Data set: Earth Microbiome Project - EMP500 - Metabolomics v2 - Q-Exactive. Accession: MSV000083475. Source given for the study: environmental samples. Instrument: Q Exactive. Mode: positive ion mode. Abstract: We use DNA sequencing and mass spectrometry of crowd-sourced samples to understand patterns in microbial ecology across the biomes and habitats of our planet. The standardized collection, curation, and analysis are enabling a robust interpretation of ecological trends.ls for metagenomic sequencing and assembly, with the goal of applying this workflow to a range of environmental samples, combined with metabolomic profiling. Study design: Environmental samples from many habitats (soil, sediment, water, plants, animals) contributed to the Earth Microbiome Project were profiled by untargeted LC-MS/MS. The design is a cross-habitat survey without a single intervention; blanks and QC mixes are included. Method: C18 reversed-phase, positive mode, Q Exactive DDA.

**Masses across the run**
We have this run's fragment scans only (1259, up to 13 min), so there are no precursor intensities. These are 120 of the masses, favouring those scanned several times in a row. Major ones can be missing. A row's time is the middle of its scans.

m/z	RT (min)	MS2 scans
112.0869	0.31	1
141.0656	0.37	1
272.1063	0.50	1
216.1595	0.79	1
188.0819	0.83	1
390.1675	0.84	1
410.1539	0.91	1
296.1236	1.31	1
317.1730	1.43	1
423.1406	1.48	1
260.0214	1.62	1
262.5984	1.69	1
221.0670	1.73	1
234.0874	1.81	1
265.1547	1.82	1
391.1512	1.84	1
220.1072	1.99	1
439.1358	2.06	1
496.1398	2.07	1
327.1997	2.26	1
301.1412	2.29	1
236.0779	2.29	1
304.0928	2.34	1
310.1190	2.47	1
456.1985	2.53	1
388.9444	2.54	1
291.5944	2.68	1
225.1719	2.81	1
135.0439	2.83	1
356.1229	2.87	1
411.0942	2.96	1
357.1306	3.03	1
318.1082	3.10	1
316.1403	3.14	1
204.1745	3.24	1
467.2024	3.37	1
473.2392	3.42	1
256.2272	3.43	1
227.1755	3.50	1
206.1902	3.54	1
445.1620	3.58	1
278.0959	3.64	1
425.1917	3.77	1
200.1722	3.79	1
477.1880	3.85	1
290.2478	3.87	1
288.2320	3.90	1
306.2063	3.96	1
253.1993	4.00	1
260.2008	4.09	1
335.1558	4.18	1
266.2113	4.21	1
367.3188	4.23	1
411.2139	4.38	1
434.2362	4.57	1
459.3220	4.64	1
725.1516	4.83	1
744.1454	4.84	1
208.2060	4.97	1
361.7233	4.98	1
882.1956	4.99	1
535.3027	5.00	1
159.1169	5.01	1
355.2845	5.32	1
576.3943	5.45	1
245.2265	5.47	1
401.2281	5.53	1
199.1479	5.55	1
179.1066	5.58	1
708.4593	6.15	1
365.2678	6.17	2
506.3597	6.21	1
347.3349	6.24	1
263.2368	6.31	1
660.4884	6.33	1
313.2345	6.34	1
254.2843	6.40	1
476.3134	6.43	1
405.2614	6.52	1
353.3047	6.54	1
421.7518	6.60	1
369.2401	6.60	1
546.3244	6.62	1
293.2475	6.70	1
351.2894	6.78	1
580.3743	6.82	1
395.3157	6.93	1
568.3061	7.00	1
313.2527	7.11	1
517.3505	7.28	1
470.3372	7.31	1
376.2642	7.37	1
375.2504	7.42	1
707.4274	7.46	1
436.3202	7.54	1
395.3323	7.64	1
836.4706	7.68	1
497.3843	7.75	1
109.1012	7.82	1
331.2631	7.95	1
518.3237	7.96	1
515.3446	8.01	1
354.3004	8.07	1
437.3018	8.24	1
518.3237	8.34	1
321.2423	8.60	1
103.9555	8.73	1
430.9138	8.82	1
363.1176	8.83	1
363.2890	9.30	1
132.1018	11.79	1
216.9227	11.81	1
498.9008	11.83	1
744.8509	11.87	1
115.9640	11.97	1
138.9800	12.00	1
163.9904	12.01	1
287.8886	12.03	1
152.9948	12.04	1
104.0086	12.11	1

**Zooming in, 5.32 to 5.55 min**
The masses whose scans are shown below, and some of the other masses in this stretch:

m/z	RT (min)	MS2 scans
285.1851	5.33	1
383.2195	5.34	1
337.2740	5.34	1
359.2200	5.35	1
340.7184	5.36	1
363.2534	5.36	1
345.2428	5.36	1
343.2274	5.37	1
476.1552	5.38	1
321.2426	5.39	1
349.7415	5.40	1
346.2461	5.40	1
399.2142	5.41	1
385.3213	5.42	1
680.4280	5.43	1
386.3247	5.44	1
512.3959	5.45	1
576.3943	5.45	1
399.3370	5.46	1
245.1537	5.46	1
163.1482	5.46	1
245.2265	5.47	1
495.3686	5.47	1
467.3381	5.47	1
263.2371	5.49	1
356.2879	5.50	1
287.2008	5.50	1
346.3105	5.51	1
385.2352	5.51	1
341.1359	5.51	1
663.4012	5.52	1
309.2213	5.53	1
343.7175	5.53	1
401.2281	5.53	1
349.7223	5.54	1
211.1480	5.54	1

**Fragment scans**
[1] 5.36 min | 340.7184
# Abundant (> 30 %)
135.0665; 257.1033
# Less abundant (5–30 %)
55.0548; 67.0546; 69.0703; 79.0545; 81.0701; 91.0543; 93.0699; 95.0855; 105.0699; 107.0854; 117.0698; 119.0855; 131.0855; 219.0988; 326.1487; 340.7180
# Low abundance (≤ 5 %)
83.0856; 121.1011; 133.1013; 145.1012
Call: By mass alone: 135.0665 C6H7N4+, 131.0855 C10H11+, 119.0855 C9H11+, 117.0698 C9H9+, 107.0854 C8H11+, 105.0699 C8H9+, 95.0855 C7H11+, 93.0699 C7H9+, 91.0543 C7H7+, 81.0701 C6H9+, 79.0545 C6H7+, 69.0703 C5H9+, 67.0546 C5H7+. No confident formula. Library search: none.

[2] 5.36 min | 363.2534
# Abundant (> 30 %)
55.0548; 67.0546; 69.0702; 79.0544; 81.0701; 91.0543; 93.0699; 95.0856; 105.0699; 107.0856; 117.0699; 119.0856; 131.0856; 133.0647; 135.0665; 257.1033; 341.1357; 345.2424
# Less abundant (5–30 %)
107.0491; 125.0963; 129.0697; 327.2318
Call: Ion formula C22H35O4+; adduct and structure open.
Peak assignments: 345.2424: C22H33O3+ (H2O lost); 327.2318: C22H31O2+ (2 H2O lost); 133.0647: C9H9O+; 131.0856: C10H11+; 129.0697: C10H9+; 125.0963: C8H13O+; 119.0856: C9H11+; 117.0699: C9H9+; 107.0856: C8H11+; 107.0491: C7H7O+; 105.0699: C8H9+; 95.0856: C7H11+; 93.0699: C7H9+; 91.0543: C7H7+; 81.0701: C6H9+; 79.0544: C6H7+; 69.0702: C5H9+; 67.0546: C5H7+; 55.0548: C4H7+

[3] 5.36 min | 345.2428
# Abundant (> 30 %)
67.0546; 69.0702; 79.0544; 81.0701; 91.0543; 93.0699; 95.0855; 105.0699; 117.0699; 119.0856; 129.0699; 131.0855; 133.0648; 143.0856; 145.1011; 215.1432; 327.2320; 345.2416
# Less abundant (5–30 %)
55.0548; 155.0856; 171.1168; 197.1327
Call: Ion formula C22H33O3+; adduct and structure open.
Peak assignments: 345.2416: C22H33O3+ (precursor); 327.2320: C22H31O2+ (H2O lost); 215.1432: C15H19O+; 197.1327: C15H17+; 171.1168: C13H15+; 155.0856: C12H11+; 145.1011: C11H13+; 143.0856: C11H11+; 133.0648: C9H9O+; 131.0855: C10H11+; 129.0699: C10H9+; 119.0856: C9H11+; 117.0699: C9H9+; 105.0699: C8H9+; 95.0855: C7H11+; 93.0699: C7H9+; 91.0543: C7H7+; 81.0701: C6H9+; 79.0544: C6H7+; 69.0702: C5H9+; 67.0546: C5H7+; 55.0548: C4H7+

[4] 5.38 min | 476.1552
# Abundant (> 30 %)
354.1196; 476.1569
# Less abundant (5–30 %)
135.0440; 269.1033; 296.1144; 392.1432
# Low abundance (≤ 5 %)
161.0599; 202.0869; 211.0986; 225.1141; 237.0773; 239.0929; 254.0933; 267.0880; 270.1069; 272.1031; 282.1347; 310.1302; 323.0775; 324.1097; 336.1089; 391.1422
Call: Tentatively clathridine B, CN1C(=O)NC(=Nc2nc(Cc3ccc4c(c3)OCO4)c(Cc3ccc4c(c3)OCO4)n2C)C1=O (C24H21N5O6, [M+H]+). Class: Carboxylic acids and derivatives.
Peak assignments: 476.1569: C24H22N5O6+ (precursor); 354.1196: C17H16N5O4+; 324.1097: C16H14N5O3+; 310.1302: C16H16N5O2+; 296.1144: C15H14N5O2+; 282.1347: C15H16N5O+; 269.1033: C14H13N4O2+; 267.0880: C14H11N4O2+; 239.0929: C13H11N4O+; 135.0440: C8H7O2+
Chance of each structure for C24H21N5O6 [M+H]+: clathridine B, CN1C(=O)NC(=Nc2nc(Cc3ccc4c(c3)OCO4)c(Cc3ccc4c(c3)OCO4)n2C)C1=O, p=54%; CN1C(=O)C(=Nc2nc(Cc3ccc4c(c3)OCO4)c(-c3ccc4c(c3)OCO4)n2C)N(C)C1=O (in silico), p=3%; none of these, p=43%

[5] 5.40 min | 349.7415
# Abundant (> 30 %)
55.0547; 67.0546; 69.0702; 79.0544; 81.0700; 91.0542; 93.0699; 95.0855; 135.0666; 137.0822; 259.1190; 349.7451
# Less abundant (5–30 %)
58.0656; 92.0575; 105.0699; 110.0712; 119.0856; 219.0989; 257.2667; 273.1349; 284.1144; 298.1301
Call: By mass alone: 137.0822 C6H9N4+, 135.0666 C6H7N4+, 119.0856 C9H11+, 110.0712 C5H8N3+, 105.0699 C8H9+, 95.0855 C7H11+, 93.0699 C7H9+, 91.0542 C7H7+, 81.0700 C6H9+, 79.0544 C6H7+, 69.0702 C5H9+, 67.0546 C5H7+. No confident formula. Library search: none.

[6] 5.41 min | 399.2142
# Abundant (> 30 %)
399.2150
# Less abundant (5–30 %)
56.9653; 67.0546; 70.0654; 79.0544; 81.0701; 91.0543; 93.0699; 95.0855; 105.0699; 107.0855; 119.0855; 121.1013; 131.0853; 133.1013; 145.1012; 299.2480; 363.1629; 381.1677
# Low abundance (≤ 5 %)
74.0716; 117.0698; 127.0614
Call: By mass alone: 145.1012 C11H13+, 133.1013 C10H13+, 131.0853 C10H11+, 121.1013 C9H13+, 119.0855 C9H11+, 117.0698 C9H9+, 107.0855 C8H11+, 105.0699 C8H9+, 95.0855 C7H11+, 93.0699 C7H9+, 91.0543 C7H7+, 81.0701 C6H9+, 79.0544 C6H7+, 74.0716 C2H8N3+, 70.0654 C4H8N+, 67.0546 C5H7+. No confident formula. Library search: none.

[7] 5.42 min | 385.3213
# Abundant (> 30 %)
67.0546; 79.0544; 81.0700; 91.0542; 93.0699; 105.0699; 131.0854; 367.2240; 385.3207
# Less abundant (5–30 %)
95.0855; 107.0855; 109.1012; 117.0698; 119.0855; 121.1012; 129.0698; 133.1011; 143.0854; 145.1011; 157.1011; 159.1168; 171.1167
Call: Tentative composition C25H41N2O+. Another ion of the same compound would help confirm this.
Peak assignments: 385.3207: C25H41N2O+ (precursor); 171.1167: C13H15+; 159.1168: C12H15+; 157.1011: C12H13+; 145.1011: C11H13+; 143.0854: C11H11+; 133.1011: C10H13+; 131.0854: C10H11+; 129.0698: C10H9+; 121.1012: C9H13+; 119.0855: C9H11+; 117.0698: C9H9+; 109.1012: C8H13+; 107.0855: C8H11+; 105.0699: C8H9+; 95.0855: C7H11+; 93.0699: C7H9+; 91.0542: C7H7+; 81.0700: C6H9+; 79.0544: C6H7+; 67.0546: C5H7+

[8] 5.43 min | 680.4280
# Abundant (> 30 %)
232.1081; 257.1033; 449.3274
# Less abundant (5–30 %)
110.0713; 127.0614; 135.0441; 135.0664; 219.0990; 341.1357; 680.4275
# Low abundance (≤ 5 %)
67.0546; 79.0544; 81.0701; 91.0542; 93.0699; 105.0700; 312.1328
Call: By mass alone: 135.0664 C6H7N4+, 110.0713 C5H8N3+. No confident formula. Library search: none.

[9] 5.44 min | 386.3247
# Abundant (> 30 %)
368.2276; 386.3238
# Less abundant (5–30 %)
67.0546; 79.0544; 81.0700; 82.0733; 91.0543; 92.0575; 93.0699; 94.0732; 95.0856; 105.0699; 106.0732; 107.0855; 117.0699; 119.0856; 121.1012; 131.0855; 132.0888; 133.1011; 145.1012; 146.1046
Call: By mass alone: 145.1012 C11H13+, 133.1011 C10H13+, 131.0855 C10H11+, 121.1012 C9H13+, 119.0856 C9H11+, 117.0699 C9H9+, 107.0855 C8H11+, 105.0699 C8H9+, 95.0856 C7H11+, 93.0699 C7H9+, 91.0543 C7H7+, 81.0700 C6H9+, 79.0544 C6H7+, 67.0546 C5H7+. No confident formula. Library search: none.

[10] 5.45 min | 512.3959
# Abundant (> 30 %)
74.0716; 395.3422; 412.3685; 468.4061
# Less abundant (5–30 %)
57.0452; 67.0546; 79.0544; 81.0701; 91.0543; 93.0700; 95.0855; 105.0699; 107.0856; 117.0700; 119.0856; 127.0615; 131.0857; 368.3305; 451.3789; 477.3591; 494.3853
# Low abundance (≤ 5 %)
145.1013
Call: Precursor loses H2O to 494.3853, CO2 to 468.4061. By mass alone: 131.0857 C10H11+, 119.0856 C9H11+, 117.0700 C9H9+, 107.0856 C8H11+, 105.0699 C8H9+, 95.0855 C7H11+, 93.0700 C7H9+, 91.0543 C7H7+, 81.0701 C6H9+, 79.0544 C6H7+, 74.0716 C2H8N3+, 67.0546 C5H7+. Ranked ion formulas (unconfirmed): C30H50N5O2+ 0.22. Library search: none.

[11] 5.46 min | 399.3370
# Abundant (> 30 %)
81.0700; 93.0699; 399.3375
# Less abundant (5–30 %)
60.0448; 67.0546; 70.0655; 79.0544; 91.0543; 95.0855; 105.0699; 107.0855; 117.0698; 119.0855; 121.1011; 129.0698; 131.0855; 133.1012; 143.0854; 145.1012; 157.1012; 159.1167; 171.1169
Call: Ranked ion formulas (unconfirmed): C26H43N2O+ 0.78. Top candidate: [M+H]+ of C26H42N2O. Assuming C26H43N2O+: assigned product ions: 171.1169 C13H15+, 159.1167 C12H15+, 157.1012 C12H13+, 145.1012 C11H13+, 143.0854 C11H11+, 133.1012 C10H13+, 131.0855 C10H11+, 129.0698 C10H9+, 121.1011 C9H13+, 119.0855 C9H11+, 117.0698 C9H9+, 107.0855 C8H11+, 105.0699 C8H9+, 95.0855 C7H11+, 93.0699 C7H9+, 91.0543 C7H7+, 81.0700 C6H9+, 79.0544 C6H7+, 70.0655 C4H8N+, 67.0546 C5H7+, 60.0448 C2H6NO+. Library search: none.

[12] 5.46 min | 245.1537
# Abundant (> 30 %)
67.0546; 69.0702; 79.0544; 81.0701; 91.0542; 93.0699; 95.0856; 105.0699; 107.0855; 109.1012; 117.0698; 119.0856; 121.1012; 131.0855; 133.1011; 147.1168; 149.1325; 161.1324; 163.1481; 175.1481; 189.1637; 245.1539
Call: Ion formula C16H21O2+; adduct and structure open.
Peak assignments: 245.1539: C16H21O2+ (precursor); 189.1637: C14H21+ (C2O2 lost); 175.1481: C13H19+ (C3H2O2 lost); 163.1481: C12H19+ (C4H2O2 lost); 161.1324: C12H17+ (C4H4O2 lost); 149.1325: C11H17+ (C5H4O2 lost); 147.1168: C11H15+ (C5H6O2 lost); 133.1011: C10H13+; 131.0855: C10H11+; 121.1012: C9H13+; 119.0856: C9H11+; 117.0698: C9H9+; 109.1012: C8H13+; 107.0855: C8H11+; 105.0699: C8H9+; 95.0856: C7H11+; 93.0699: C7H9+; 91.0542: C7H7+; 81.0701: C6H9+; 79.0544: C6H7+; 69.0702: C5H9+; 67.0546: C5H7+

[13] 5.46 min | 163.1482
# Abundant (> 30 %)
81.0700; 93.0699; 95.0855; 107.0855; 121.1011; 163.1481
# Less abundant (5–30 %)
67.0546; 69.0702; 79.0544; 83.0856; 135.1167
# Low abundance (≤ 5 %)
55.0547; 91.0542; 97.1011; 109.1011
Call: Ion formula C12H19+; adduct and structure open.
Peak assignments: 163.1481: C12H19+ (precursor); 135.1167: C10H15+ (C2H4 lost); 121.1011: C9H13+ (C3H6 lost); 107.0855: C8H11+ (C4H8 lost); 95.0855: C7H11+ (C5H8 lost); 93.0699: C7H9+ (C5H10 lost); 83.0856: C6H11+ (C6H8 lost); 81.0700: C6H9+ (C6H10 lost); 79.0544: C6H7+ (C6H12 lost); 69.0702: C5H9+ (C7H10 lost); 67.0546: C5H7+ (C7H12 lost); 55.0547: C4H7+

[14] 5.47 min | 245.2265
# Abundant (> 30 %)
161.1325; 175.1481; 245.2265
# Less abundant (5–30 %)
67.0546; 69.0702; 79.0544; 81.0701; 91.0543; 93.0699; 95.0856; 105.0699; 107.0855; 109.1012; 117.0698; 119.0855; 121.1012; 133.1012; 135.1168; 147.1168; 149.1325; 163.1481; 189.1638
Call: Ion formula C18H29+; adduct and structure open.
Peak assignments: 245.2265: C18H29+ (precursor); 189.1638: C14H21+ (C4H8 lost); 175.1481: C13H19+ (C5H10 lost); 163.1481: C12H19+ (C6H10 lost); 161.1325: C12H17+ (C6H12 lost); 149.1325: C11H17+ (C7H12 lost); 147.1168: C11H15+ (C7H14 lost); 135.1168: C10H15+; 133.1012: C10H13+; 121.1012: C9H13+; 119.0855: C9H11+; 117.0698: C9H9+; 109.1012: C8H13+; 107.0855: C8H11+; 105.0699: C8H9+; 95.0856: C7H11+; 93.0699: C7H9+; 91.0543: C7H7+; 81.0701: C6H9+; 79.0544: C6H7+; 69.0702: C5H9+; 67.0546: C5H7+

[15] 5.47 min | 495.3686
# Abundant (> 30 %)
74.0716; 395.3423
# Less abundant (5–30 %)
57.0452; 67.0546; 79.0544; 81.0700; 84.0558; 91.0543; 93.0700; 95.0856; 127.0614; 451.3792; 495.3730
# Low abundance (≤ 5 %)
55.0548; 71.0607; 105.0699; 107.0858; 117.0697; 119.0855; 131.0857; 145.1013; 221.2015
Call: Tentative composition C29H51O6+. Another ion of the same compound would help confirm this. Much of the strong signal is not assigned to this ion.

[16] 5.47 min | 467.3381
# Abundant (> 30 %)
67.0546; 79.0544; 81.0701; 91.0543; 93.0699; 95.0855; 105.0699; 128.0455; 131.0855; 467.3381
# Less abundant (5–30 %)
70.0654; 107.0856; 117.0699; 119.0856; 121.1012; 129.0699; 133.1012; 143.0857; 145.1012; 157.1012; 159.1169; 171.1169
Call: Ranked ion formulas (unconfirmed): C28H43N4O2+ 0.62. Top candidate: [M+H]+ of C28H42N4O2. Assuming C28H43N4O2+: assigned product ions: 171.1169 C13H15+, 159.1169 C12H15+, 157.1012 C12H13+, 145.1012 C11H13+, 143.0857 C11H11+, 133.1012 C10H13+, 131.0855 C10H11+, 129.0699 C10H9+, 128.0455 C4H6N3O2+, 121.1012 C9H13+, 119.0856 C9H11+, 117.0699 C9H9+, 107.0856 C8H11+, 105.0699 C8H9+, 95.0855 C7H11+, 93.0699 C7H9+, 91.0543 C7H7+, 81.0701 C6H9+, 79.0544 C6H7+, 70.0654 C4H8N+, 67.0546 C5H7+. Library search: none.

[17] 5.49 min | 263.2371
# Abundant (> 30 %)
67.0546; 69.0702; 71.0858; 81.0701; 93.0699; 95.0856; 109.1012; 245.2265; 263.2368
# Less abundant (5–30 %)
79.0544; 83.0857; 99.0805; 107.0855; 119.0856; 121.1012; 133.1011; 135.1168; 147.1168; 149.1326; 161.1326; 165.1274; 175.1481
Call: Ion formula C18H31O+; adduct and structure open. Class: Fatty Acyls.
Peak assignments: 263.2368: C18H31O+ (precursor); 245.2265: C18H29+ (H2O lost); 175.1481: C13H19+ (C5H12O lost); 165.1274: C11H17O+ (C7H14 lost); 161.1326: C12H17+; 149.1326: C11H17+; 147.1168: C11H15+; 135.1168: C10H15+; 133.1011: C10H13+; 121.1012: C9H13+; 119.0856: C9H11+; 109.1012: C8H13+; 107.0855: C8H11+; 99.0805: C6H11O+; 95.0856: C7H11+; 93.0699: C7H9+; 83.0857: C6H11+; 81.0701: C6H9+; 79.0544: C6H7+; 71.0858: C5H11+; 69.0702: C5H9+; 67.0546: C5H7+

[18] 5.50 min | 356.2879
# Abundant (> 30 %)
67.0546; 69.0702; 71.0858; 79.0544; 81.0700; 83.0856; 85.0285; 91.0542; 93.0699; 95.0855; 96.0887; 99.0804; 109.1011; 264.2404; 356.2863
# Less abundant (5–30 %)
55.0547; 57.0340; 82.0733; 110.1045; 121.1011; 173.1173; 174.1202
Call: A weak lead: MG 18:2, C21H38O4, [M+H]+. The selected precursor is its M+1 isotope peak.

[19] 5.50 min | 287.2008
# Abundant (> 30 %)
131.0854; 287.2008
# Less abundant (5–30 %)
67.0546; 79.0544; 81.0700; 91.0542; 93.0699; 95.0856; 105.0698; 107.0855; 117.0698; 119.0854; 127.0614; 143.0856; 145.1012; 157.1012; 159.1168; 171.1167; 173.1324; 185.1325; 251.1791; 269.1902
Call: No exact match. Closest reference: FA 20:5;O ([M+H-H2O]+ 301.2162), shifted by -14.0157 (-CH2). Ion formula C19H27O2+. Treat the relationship as a lead only.
Peak assignments: 287.2008: C19H27O2+ (precursor); 269.1902: C19H25O+ (H2O lost); 251.1791: C19H23+ (2 H2O lost); 185.1325: C14H17+; 173.1324: C13H17+; 171.1167: C13H15+; 159.1168: C12H15+; 157.1012: C12H13+; 145.1012: C11H13+; 143.0856: C11H11+; 131.0854: C10H11+; 119.0854: C9H11+; 117.0698: C9H9+; 107.0855: C8H11+; 105.0698: C8H9+; 95.0856: C7H11+; 93.0699: C7H9+; 91.0542: C7H7+; 81.0700: C6H9+; 79.0544: C6H7+; 67.0546: C5H7+

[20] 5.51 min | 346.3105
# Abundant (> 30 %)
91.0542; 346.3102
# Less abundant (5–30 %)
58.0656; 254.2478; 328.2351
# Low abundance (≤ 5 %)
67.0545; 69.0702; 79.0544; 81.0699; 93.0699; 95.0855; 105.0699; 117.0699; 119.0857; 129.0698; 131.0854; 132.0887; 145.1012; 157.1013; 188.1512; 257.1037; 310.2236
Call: [M]+ of C23H40NO; a weak lead is CC(=O)CCCCCCCCCCCC[N+](C)(C)Cc1ccccc1 or something close to it. Class: Benzene and substituted derivatives.
Peak assignments: 346.3102: C23H40NO+ (precursor); 254.2478: C16H32NO+ (C7H8 lost); 131.0854: C10H11+; 117.0699: C9H9+; 105.0699: C8H9+; 95.0855: C7H11+; 93.0699: C7H9+; 91.0542: C7H7+; 81.0699: C6H9+; 79.0544: C6H7+; 69.0702: C5H9+; 67.0545: C5H7+; 58.0656: C3H8N+

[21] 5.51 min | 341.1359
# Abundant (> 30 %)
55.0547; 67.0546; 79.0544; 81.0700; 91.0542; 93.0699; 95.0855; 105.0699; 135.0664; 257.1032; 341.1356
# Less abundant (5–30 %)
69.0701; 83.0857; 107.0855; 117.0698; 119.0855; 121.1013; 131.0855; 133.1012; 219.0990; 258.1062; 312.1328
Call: Tentative composition C16H17N6O3+. This scan alone may not settle the call.
Peak assignments: 341.1356: C16H17N6O3+ (precursor); 312.1328: C15H16N6O2+•; 257.1032: C13H13N4O2+ (C3H4N2O lost); 219.0990: C9H11N6O+; 135.0664: C6H7N4+; 133.1012: C10H13+; 131.0855: C10H11+; 121.1013: C9H13+; 119.0855: C9H11+; 117.0698: C9H9+; 107.0855: C8H11+; 105.0699: C8H9+; 95.0855: C7H11+; 93.0699: C7H9+; 91.0542: C7H7+; 83.0857: C6H11+; 81.0700: C6H9+; 79.0544: C6H7+; 69.0701: C5H9+; 67.0546: C5H7+; 55.0547: C4H7+
Chance of each structure for C16H16N6O3 [M+H]+: clathridimine, CN1C(=N)NC(=Nc2nc(Cc3ccc4c(c3)OCO4)cn2C)C1=O, p=16%; Cc1noc(CNc2ncc(Cc3ccc4c(c3)OCO4)c(N)n2)n1 (in silico), p=3%; none of these, p=81%

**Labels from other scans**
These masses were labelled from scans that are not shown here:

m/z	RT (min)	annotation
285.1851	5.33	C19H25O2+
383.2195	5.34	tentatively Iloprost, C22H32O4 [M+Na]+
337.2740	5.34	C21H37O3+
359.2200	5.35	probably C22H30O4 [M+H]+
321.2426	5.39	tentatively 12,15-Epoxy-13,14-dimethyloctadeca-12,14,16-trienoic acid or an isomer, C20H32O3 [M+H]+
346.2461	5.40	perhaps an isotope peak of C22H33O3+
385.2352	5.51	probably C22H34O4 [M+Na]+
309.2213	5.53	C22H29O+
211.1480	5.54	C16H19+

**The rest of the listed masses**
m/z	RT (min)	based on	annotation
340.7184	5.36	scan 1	unknown
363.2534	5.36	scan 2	C22H35O4+
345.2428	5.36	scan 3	C22H33O3+
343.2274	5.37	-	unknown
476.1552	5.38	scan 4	tentatively clathridine B, C24H21N5O6 [M+H]+
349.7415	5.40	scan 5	unknown
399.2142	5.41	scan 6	unknown
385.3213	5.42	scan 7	tentatively C25H41N2O+
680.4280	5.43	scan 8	unknown
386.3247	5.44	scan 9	unknown
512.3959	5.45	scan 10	unknown
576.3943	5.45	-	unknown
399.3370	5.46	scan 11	unknown
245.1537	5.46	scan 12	C16H21O2+
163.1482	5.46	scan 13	C12H19+
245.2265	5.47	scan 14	C18H29+
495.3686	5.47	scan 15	tentatively C29H51O6+ (the spectrum may be mixed)
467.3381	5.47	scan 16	unknown
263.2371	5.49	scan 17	C18H31O+
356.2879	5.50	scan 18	perhaps an isotope peak of C21H39O4+
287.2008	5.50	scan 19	C19H27O2+
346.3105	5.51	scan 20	tentatively CC(=O)CCCCCCCCCCCC[N+](C)(C)Cc1ccccc1 or an isomer, C23H40NO [M]+, usually a lab contaminant
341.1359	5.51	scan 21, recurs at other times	tentatively C16H17N6O3+ (perhaps background, or a peak's tail)
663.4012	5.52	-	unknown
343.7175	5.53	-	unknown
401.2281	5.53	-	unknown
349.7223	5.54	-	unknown